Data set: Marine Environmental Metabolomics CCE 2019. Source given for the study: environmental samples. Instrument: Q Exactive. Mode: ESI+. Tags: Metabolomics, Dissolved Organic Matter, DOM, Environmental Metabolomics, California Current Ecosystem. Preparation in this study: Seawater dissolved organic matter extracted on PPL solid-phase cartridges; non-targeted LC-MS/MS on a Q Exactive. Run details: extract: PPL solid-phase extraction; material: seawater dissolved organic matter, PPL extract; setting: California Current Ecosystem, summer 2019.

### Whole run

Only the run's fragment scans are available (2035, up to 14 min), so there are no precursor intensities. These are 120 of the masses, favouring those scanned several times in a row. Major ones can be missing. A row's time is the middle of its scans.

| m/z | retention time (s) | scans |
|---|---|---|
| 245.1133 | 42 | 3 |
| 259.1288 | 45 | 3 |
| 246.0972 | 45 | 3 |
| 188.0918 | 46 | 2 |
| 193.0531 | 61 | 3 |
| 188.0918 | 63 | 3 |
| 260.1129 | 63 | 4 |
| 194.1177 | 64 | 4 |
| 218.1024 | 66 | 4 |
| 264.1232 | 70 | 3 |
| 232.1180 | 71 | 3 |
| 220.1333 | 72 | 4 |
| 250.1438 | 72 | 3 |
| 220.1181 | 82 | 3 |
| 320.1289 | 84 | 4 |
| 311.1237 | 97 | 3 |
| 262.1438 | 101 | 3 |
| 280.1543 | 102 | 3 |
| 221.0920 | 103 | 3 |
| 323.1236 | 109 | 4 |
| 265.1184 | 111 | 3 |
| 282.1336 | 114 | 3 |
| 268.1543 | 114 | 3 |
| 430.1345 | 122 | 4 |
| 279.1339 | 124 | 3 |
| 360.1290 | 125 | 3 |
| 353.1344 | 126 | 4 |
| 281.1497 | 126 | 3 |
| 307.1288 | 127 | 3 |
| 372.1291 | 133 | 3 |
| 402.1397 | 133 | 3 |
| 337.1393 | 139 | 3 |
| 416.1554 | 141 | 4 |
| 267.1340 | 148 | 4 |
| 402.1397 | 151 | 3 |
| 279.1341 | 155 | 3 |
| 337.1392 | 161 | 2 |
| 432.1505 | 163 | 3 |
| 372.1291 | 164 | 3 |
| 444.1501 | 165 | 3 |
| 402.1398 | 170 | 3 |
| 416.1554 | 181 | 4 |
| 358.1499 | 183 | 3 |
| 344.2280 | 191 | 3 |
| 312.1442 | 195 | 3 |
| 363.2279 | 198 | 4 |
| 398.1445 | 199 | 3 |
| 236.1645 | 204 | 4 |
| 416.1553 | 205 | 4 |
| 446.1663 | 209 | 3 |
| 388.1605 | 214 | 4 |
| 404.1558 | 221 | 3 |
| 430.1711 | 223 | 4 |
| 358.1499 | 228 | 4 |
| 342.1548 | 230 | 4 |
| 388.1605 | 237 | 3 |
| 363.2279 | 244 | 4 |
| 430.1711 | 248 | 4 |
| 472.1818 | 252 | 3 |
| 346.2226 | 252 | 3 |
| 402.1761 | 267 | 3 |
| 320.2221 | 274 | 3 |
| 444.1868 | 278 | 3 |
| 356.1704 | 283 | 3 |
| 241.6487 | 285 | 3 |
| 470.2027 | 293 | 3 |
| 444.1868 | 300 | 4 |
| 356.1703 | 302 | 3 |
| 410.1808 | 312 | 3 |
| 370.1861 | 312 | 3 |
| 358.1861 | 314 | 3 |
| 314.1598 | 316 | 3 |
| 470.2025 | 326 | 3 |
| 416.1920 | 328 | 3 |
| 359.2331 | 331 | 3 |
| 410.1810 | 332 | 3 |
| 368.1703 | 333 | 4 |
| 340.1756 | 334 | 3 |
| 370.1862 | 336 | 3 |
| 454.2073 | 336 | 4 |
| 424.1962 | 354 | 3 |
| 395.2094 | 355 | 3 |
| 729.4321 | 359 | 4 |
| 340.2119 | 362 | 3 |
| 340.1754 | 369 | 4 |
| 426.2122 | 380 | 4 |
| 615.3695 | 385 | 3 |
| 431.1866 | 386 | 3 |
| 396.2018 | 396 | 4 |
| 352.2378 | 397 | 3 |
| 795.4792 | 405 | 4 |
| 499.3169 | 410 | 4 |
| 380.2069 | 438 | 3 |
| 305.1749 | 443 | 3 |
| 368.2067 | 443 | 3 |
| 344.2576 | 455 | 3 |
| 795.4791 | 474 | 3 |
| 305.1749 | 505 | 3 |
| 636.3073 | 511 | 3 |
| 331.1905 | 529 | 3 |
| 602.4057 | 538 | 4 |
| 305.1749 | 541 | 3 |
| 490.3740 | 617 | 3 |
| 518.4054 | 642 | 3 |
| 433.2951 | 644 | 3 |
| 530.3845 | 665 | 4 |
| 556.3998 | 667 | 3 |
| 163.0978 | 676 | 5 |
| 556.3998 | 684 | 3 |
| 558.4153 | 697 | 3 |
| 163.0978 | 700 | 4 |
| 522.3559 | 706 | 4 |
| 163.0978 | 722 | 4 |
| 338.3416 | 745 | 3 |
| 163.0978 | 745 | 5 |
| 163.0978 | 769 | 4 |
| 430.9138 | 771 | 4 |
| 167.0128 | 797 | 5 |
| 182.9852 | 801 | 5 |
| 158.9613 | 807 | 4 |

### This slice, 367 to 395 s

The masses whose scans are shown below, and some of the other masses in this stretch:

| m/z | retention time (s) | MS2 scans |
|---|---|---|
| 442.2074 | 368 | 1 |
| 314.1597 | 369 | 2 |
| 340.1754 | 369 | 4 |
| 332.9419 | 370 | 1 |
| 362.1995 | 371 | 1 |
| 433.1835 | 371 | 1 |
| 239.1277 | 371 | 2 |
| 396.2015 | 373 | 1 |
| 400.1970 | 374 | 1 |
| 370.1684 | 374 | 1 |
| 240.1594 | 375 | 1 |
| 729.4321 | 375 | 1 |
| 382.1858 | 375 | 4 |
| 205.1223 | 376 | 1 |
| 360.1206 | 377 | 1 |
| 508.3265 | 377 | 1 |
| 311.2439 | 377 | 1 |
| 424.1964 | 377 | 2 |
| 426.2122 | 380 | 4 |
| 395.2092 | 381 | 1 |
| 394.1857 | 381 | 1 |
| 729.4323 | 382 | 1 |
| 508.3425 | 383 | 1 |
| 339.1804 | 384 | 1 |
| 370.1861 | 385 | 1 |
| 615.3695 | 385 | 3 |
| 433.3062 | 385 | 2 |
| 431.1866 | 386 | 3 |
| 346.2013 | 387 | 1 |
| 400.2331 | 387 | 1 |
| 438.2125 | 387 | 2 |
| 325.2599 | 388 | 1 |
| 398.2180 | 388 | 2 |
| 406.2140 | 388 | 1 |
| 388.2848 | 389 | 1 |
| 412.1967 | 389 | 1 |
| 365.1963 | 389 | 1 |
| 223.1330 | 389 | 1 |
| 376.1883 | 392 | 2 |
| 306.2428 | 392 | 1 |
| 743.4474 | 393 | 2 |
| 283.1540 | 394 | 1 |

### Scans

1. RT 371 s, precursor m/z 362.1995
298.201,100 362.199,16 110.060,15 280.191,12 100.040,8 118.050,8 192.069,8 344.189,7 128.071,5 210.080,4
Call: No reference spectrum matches. No confident formula. Low-mass fragments fit 118.050 C4H8NO3+, 110.060 C6H8NO+, 100.040 C4H6NO2+.

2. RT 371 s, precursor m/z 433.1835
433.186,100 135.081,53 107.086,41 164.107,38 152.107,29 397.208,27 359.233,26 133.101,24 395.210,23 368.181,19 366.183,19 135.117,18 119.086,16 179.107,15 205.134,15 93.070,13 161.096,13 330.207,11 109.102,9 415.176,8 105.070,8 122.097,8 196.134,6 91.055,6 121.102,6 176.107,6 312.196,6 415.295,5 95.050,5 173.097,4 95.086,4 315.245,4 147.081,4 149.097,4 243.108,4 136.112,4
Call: Best ion formula, uncertain: C21H30NaO8+.

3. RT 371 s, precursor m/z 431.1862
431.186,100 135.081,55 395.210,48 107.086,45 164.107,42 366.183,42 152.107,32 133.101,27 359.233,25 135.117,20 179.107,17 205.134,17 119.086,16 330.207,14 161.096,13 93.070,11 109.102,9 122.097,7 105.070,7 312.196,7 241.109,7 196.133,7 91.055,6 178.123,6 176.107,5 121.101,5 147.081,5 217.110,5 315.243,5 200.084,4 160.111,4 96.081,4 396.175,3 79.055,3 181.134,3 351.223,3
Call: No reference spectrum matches. No confident formula. Precursor loses HCl to 395.210. Low-mass fragments fit 164.107 C10H14NO+, 161.096 C11H13O+, 152.107 C9H14NO+, 147.081 C10H11O+, 135.117 C10H15+, 135.081 C9H11O+, 133.101 C10H13+, 122.097 C8H12N+, 121.101 C9H13+, 119.086 C9H11+, 109.102 C8H13+, 107.086 C8H11+, 105.070 C8H9+, 96.081 C6H10N+, 93.070 C7H9+, 91.055 C7H7+, 79.055 C6H7+.

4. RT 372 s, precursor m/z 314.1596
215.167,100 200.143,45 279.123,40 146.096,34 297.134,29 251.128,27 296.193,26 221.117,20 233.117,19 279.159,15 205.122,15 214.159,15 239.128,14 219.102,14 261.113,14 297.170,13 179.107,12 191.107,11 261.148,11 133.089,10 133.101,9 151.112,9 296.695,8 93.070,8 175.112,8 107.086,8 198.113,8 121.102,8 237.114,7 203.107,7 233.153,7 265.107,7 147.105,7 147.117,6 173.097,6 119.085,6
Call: Composition C15H24NO6+; not identified further.
Annotated peaks:
  m/z 93.070 C7H9+
  m/z 107.086 C8H11+
  m/z 119.085 C9H11+ loss of C6H13NO6
  m/z 121.102 C9H13+ loss of C6H11NO6
  m/z 133.101 C10H13+ loss of C5H11NO6
  m/z 147.117 C11H15+ loss of C4H9NO6
  m/z 151.112 C10H15O+ loss of C5H9NO5
  m/z 173.097 C12H13O+
  m/z 175.112 C12H15O+ loss of C3H9NO5
  m/z 179.107 C11H15O2+ loss of C4H9NO4
  m/z 191.107 C12H15O2+ loss of C3H9NO4
  m/z 198.113 C10H16NO3+ loss of C5H8O3
  m/z 200.143 C14H18N+
  m/z 203.107 C13H15O2+
  m/z 205.122 C13H17O2+ loss of C2H7NO4
  m/z 219.102 C13H15O3+
  m/z 221.117 C13H17O3+ loss of C2H7NO3
  m/z 239.128 C13H19O4+ loss of C2H5NO2
  m/z 251.128 C14H19O4+ loss of CH5NO2
  m/z 261.113 C15H17O4+ loss of 2 H2O + NH3
  m/z 265.107 C14H17O5+
  m/z 279.123 C15H19O5+ loss of H2O + NH3
  m/z 297.134 C15H21O6+ loss of NH3

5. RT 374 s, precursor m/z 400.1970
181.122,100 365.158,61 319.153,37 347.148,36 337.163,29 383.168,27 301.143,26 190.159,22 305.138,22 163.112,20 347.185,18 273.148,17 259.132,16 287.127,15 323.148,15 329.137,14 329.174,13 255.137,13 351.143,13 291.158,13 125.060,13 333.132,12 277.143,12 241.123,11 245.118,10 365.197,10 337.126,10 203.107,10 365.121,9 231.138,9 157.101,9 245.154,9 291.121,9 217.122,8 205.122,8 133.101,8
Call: Composition C19H30NO8+; not identified further. A better scan would help confirm this.

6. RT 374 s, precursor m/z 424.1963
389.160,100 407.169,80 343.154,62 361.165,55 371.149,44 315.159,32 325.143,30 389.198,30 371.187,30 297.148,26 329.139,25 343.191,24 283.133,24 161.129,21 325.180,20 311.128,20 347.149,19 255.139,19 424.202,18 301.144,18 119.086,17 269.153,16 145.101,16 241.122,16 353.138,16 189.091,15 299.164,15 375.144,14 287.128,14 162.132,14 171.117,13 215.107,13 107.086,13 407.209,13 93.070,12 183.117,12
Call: Likely formula C21H26O8 ([M+NH4]+, ion C21H30NO8+).

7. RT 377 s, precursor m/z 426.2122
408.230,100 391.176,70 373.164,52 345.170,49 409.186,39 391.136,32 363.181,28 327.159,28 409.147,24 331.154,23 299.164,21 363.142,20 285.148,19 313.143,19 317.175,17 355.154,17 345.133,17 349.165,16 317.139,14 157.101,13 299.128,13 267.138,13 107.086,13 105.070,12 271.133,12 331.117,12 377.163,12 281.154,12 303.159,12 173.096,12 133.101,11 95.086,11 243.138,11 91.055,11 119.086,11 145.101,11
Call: Likely formula C21H28O8 ([M+NH4]+, ion C21H32NO8+).
Annotated peaks:
  m/z 91.055 C7H7+
  m/z 95.086 C7H11+
  m/z 105.070 C8H9+
  m/z 107.086 C8H11+
  m/z 119.086 C9H11+
  m/z 133.101 C10H13+
  m/z 157.101 C12H13+
  m/z 173.096 C12H13O+
  m/z 243.138 C16H19O2+ loss of C5H13NO6
  m/z 267.138 C18H19O2+
  m/z 299.128 C18H19O4+
  m/z 299.164 C19H23O3+
  m/z 317.139 C18H21O5+
  m/z 327.159 C20H23O4+
  m/z 331.154 C19H23O5+
  m/z 345.170 C20H25O5+
  m/z 349.165 C19H25O6+ loss of C2H7NO2
  m/z 363.181 C20H27O6+ loss of CH5NO2
  m/z 391.176 C21H27O7+ loss of H2O + NH3
  m/z 409.186 C21H29O8+ loss of NH3

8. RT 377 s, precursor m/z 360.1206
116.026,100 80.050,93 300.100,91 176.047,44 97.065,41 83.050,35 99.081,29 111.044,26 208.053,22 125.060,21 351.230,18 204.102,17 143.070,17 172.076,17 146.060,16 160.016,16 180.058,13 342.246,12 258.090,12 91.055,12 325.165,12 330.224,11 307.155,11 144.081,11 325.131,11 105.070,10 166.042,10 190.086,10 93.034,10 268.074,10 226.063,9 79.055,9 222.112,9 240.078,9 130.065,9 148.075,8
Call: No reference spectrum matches. No confident formula. Precursor loses C2H4O2 to 300.100, C6H12O6 to 180.058. Low-mass fragments fit 143.070 C7H11O3+, 130.065 C9H8N+, 125.060 C7H9O2+, 111.044 C6H7O2+, 105.070 C8H9+, 99.081 C6H11O+, 97.065 C6H9O+, 93.034 C6H5O+, 91.055 C7H7+, 83.050 C5H7O+, 80.050 C5H6N+, 79.055 C6H7+.

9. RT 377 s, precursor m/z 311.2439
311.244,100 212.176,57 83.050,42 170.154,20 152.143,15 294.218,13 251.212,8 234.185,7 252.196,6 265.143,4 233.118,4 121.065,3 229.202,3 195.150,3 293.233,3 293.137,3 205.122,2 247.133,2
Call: Likely formula C16H30N4O2 ([M+H]+, ion C16H31N4O2+).
Annotated peaks:
  m/z 83.050 C5H7O+
  m/z 121.065 C8H9O+ loss of C8H22N4O
  m/z 152.143 C10H18N+ loss of C6H13N3O2
  m/z 170.154 C10H20NO+ loss of C6H11N3O
  m/z 195.150 C11H19N2O+ loss of C5H12N2O
  m/z 212.176 C11H22N3O+ loss of C5H9NO
  m/z 229.202 C11H25N4O+ loss of C5H6O
  m/z 234.185 C15H24NO+ loss of CH7N3O
  m/z 311.244 precursor

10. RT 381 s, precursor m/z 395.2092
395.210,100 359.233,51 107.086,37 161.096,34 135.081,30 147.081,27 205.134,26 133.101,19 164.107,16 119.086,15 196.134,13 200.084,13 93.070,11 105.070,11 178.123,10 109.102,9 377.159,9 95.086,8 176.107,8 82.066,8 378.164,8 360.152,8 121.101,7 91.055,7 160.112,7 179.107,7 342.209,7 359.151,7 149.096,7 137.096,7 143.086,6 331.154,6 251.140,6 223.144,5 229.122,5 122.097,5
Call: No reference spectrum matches. No confident formula. Precursor loses HCl to 359.233. Low-mass fragments fit 164.107 C10H14NO+, 161.096 C11H13O+, 160.112 C11H14N+, 147.081 C10H11O+, 143.086 C11H11+, 137.096 C9H13O+, 135.081 C9H11O+, 133.101 C10H13+, 122.097 C8H12N+, 121.101 C9H13+, 119.086 C9H11+, 109.102 C8H13+, 107.086 C8H11+, 105.070 C8H9+, 95.086 C7H11+, 93.070 C7H9+, 91.055 C7H7+, 82.066 C5H8N+.

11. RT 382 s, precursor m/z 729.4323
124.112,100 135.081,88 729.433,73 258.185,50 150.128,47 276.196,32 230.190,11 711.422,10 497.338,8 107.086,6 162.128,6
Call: Best ion formula, uncertain: C40H61N2O10+.
Annotated peaks:
  m/z 107.086 C8H11+
  m/z 124.112 C8H14N+
  m/z 135.081 C9H11O+
  m/z 150.128 C10H16N+
  m/z 162.128 C11H16N+
  m/z 230.190 C16H24N+
  m/z 258.185 C17H24NO+
  m/z 276.196 C17H26NO2+
  m/z 497.338 C30H45N2O4+
  m/z 729.433 precursor

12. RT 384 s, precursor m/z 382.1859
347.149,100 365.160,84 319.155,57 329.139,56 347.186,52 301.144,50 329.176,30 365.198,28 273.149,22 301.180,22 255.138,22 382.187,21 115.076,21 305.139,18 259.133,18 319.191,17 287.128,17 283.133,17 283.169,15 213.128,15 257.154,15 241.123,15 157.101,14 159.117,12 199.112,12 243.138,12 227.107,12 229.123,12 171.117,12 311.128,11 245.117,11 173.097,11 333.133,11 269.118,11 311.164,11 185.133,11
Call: Likely formula C19H24O7 ([M+NH4]+, ion C19H28NO7+).
Annotated peaks:
  m/z 115.076 C6H11O2+
  m/z 157.101 C12H13+
  m/z 159.117 C12H15+
  m/z 171.117 C13H15+
  m/z 173.097 C12H13O+
  m/z 185.133 C14H17+ loss of C5H11NO7
  m/z 199.112 C14H15O+ loss of C5H13NO6
  m/z 213.128 C15H17O+ loss of C4H11NO6
  m/z 229.123 C15H17O2+ loss of C4H11NO5
  m/z 241.123 C16H17O2+
  m/z 243.138 C16H19O2+ loss of C3H9NO5
  m/z 245.117 C15H17O3+ loss of C4H11NO4
  m/z 255.138 C17H19O2+
  m/z 257.154 C17H21O2+ loss of C2H7NO5
  m/z 259.133 C16H19O3+ loss of C3H9NO4
  m/z 269.118 C17H17O3+
  m/z 273.149 C17H21O3+ loss of C2H7NO4
  m/z 283.133 C18H19O3+
  m/z 287.128 C17H19O4+
  m/z 301.144 C18H21O4+
  m/z 305.139 C17H21O5+ loss of C2H7NO2
  m/z 311.128 C19H19O4+
  m/z 319.155 C18H23O5+ loss of CH5NO2
  m/z 329.139 C19H21O5+ loss of 2 H2O + NH3
  m/z 382.187 precursor

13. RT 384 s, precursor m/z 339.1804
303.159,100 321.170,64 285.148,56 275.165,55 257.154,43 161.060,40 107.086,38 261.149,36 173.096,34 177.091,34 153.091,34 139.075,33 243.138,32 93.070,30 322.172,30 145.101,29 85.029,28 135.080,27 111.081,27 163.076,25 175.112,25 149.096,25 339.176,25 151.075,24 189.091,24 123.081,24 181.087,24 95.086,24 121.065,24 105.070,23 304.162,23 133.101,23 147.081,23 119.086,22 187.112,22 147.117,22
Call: Likely formula C18H26O6 ([M+H]+, ion C18H27O6+).
Annotated peaks:
  m/z 85.029 C4H5O2+
  m/z 93.070 C7H9+
  m/z 95.086 C7H11+
  m/z 105.070 C8H9+
  m/z 107.086 C8H11+
  m/z 111.081 C7H11O+
  m/z 119.086 C9H11+
  m/z 121.065 C8H9O+
  m/z 123.081 C8H11O+
  m/z 133.101 C10H13+
  m/z 135.080 C9H11O+
  m/z 139.075 C8H11O2+
  m/z 147.081 C10H11O+ loss of C8H16O5
  m/z 147.117 C11H15+ loss of C7H12O6
  m/z 149.096 C10H13O+ loss of C8H14O5
  m/z 151.075 C9H11O2+ loss of C9H16O4
  m/z 153.091 C9H13O2+ loss of C9H14O4
  m/z 161.060 C10H9O2+ loss of C8H18O4
  m/z 163.076 C10H11O2+ loss of C8H16O4
  m/z 173.096 C12H13O+ loss of C6H14O5
  m/z 175.112 C12H15O+ loss of C6H12O5
  m/z 177.091 C11H13O2+ loss of C7H14O4
  m/z 181.087 C10H13O3+ loss of C8H14O3
  m/z 187.112 C13H15O+ loss of C5H12O5
  m/z 189.091 C12H13O2+ loss of C6H14O4
  m/z 243.138 C16H19O2+
  m/z 257.154 C17H21O2+
  m/z 261.149 C16H21O3+ loss of C2H6O3
  m/z 275.165 C17H23O3+ loss of CH2O2 + H2O
  m/z 321.170 C18H25O5+ loss of H2O

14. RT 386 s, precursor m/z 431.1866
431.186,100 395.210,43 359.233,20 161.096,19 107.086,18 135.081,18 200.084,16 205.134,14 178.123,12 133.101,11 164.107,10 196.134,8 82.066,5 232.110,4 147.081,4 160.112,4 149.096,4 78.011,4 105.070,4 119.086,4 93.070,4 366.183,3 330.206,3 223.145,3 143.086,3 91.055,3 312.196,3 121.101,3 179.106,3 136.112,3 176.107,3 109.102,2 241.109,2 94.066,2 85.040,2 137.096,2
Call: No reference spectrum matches. No confident formula. Precursor loses HCl to 395.210. Low-mass fragments fit 164.107 C10H14NO+, 161.096 C11H13O+, 160.112 C11H14N+, 149.096 C10H13O+, 147.081 C10H11O+, 143.086 C11H11+, 136.112 C9H14N+, 135.081 C9H11O+, 133.101 C10H13+, 121.101 C9H13+, 119.086 C9H11+, 109.102 C8H13+, 107.086 C8H11+, 105.070 C8H9+, 93.070 C7H9+, 91.055 C7H7+, 82.066 C5H8N+.

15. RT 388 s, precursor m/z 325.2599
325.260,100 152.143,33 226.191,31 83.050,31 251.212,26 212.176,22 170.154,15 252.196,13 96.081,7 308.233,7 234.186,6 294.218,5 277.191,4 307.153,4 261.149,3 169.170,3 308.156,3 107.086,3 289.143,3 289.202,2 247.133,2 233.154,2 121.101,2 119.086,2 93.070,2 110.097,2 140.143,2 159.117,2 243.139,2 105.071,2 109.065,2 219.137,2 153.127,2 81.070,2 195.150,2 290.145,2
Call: Best ion formula, uncertain: C17H33N4O2+.
Annotated peaks:
  m/z 81.070 C6H9+
  m/z 83.050 C5H7O+
  m/z 93.070 C7H9+
  m/z 96.081 C6H10N+
  m/z 105.071 C8H9+
  m/z 107.086 C8H11+
  m/z 109.065 C7H9O+
  m/z 110.097 C7H12N+
  m/z 119.086 C9H11+
  m/z 121.101 C9H13+
  m/z 140.143 C9H18N+ loss of C8H15N3O2
  m/z 152.143 C10H18N+ loss of C7H15N3O2
  m/z 159.117 C12H15+
  m/z 169.170 C10H21N2+ loss of C7H12N2O2
  m/z 170.154 C10H20NO+ loss of C7H13N3O
  m/z 195.150 C11H19N2O+ loss of C6H14N2O
  m/z 212.176 C11H22N3O+ loss of C6H11NO
  m/z 226.191 C12H24N3O+ loss of C5H9NO
  m/z 234.186 C15H24NO+ loss of C2H9N3O
  m/z 251.212 C15H27N2O+ loss of C2H6N2O
  m/z 252.196 C15H26NO2+ loss of C2H7N3
  m/z 325.260 precursor

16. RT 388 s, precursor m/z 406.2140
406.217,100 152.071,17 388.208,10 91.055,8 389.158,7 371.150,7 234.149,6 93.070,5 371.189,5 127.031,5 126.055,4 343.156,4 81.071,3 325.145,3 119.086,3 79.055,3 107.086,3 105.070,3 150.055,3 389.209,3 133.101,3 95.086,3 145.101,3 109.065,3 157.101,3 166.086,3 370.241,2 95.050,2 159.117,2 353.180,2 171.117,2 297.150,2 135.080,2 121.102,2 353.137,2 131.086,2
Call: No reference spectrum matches. No confident formula. Low-mass fragments fit 171.117 C13H15+, 159.117 C12H15+, 157.101 C12H13+, 152.071 C8H10NO2+, 133.101 C10H13+, 131.086 C10H11+, 126.055 C6H8NO2+, 121.102 C9H13+, 119.086 C9H11+, 109.065 C7H9O+, 107.086 C8H11+, 105.070 C8H9+, 95.086 C7H11+, 95.050 C6H7O+, 93.070 C7H9+, 91.055 C7H7+, 81.071 C6H9+, 79.055 C6H7+. Often a marker: 91.055 (benzyl or tropylium); isomers are possible.

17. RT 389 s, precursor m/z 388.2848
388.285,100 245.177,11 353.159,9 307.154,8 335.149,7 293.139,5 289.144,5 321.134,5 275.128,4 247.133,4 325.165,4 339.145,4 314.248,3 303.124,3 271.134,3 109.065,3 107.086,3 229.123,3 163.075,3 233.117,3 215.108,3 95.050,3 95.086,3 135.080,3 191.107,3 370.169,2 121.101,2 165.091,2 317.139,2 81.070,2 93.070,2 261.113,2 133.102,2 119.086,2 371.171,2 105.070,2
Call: Best ion formula, uncertain: C24H38NO3+. This spectrum alone may not be enough to confirm it.

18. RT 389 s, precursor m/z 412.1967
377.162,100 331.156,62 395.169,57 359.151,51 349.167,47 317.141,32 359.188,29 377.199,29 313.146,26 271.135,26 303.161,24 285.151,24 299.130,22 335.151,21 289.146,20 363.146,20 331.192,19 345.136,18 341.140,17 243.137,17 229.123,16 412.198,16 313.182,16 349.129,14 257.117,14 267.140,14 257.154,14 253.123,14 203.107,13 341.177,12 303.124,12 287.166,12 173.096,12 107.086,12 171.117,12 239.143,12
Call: Likely formula C20H26O8 ([M+NH4]+, ion C20H30NO8+).

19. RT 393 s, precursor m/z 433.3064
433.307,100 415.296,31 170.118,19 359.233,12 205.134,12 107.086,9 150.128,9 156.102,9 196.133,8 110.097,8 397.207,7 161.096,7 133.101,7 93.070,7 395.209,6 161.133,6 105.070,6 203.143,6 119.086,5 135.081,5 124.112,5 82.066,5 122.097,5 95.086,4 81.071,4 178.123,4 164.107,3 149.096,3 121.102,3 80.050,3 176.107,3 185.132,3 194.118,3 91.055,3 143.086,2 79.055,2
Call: Likely formula C25H40N2O4 ([M+H]+, ion C25H41N2O4+). A better scan would help confirm this.
Annotated peaks:
  m/z 79.055 C6H7+
  m/z 80.050 C5H6N+
  m/z 81.071 C6H9+
  m/z 82.066 C5H8N+
  m/z 91.055 C7H7+
  m/z 93.070 C7H9+
  m/z 95.086 C7H11+
  m/z 105.070 C8H9+
  m/z 107.086 C8H11+
  m/z 110.097 C7H12N+
  m/z 119.086 C9H11+
  m/z 121.102 C9H13+
  m/z 122.097 C8H12N+
  m/z 124.112 C8H14N+
  m/z 133.101 C10H13+
  m/z 135.081 C9H11O+
  m/z 143.086 C11H11+
  m/z 149.096 C10H13O+
  m/z 150.128 C10H16N+
  m/z 156.102 C8H14NO2+
  m/z 161.096 C11H13O+
  m/z 161.133 C12H17+
  m/z 164.107 C10H14NO+
  m/z 170.118 C9H16NO2+
  m/z 176.107 C11H14NO+
  m/z 178.123 C11H16NO+
  m/z 185.132 C14H17+
  m/z 194.118 C11H16NO2+
  m/z 196.133 C11H18NO2+
  m/z 203.143 C14H19O+
  m/z 205.134 C12H17N2O+
  m/z 359.233 C21H31N2O3+ loss of C4H10O
  m/z 433.307 precursor

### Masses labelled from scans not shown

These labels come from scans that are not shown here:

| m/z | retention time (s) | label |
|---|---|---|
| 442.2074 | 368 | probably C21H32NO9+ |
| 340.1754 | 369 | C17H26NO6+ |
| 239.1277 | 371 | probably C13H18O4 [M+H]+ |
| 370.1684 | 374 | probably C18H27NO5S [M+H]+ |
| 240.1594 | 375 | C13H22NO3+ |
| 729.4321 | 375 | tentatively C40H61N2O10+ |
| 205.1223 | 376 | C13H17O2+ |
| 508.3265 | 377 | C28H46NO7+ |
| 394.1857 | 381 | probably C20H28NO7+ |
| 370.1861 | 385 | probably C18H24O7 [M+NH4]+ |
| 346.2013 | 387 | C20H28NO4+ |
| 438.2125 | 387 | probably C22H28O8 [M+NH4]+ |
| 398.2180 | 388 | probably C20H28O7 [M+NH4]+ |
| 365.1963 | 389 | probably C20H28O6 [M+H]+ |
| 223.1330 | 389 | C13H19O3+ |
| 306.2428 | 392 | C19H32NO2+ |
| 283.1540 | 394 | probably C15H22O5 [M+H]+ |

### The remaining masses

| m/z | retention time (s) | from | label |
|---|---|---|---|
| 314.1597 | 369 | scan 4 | C15H24NO6+ |
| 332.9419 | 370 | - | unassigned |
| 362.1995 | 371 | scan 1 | unassigned |
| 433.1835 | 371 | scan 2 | tentatively C21H30NaO8+ |
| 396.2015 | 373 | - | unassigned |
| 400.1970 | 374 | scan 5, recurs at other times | probably C19H30NO8+ (perhaps background, or a peak's tail) |
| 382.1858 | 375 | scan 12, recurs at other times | probably C19H24O7 [M+NH4]+ (perhaps background, or a peak's tail) |
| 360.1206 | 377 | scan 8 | unassigned |
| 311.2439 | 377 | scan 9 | probably C16H30N4O2 [M+H]+ |
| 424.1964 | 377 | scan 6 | probably C21H26O8 [M+NH4]+ |
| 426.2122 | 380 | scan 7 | probably C21H28O8 [M+NH4]+ |
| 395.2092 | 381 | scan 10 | unassigned |
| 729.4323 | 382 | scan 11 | tentatively C40H61N2O10+ |
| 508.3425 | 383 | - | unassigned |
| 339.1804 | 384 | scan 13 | probably C18H26O6 [M+H]+ |
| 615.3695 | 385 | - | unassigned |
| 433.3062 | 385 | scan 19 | probably C25H40N2O4 [M+H]+ |
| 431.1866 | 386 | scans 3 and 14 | unassigned |
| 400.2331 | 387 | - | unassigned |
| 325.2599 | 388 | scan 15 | tentatively C17H33N4O2+ |
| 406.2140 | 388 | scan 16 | unassigned |
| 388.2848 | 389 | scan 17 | tentatively C24H38NO3+ |
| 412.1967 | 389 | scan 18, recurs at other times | probably C20H26O8 [M+NH4]+ (perhaps background, or a peak's tail) |
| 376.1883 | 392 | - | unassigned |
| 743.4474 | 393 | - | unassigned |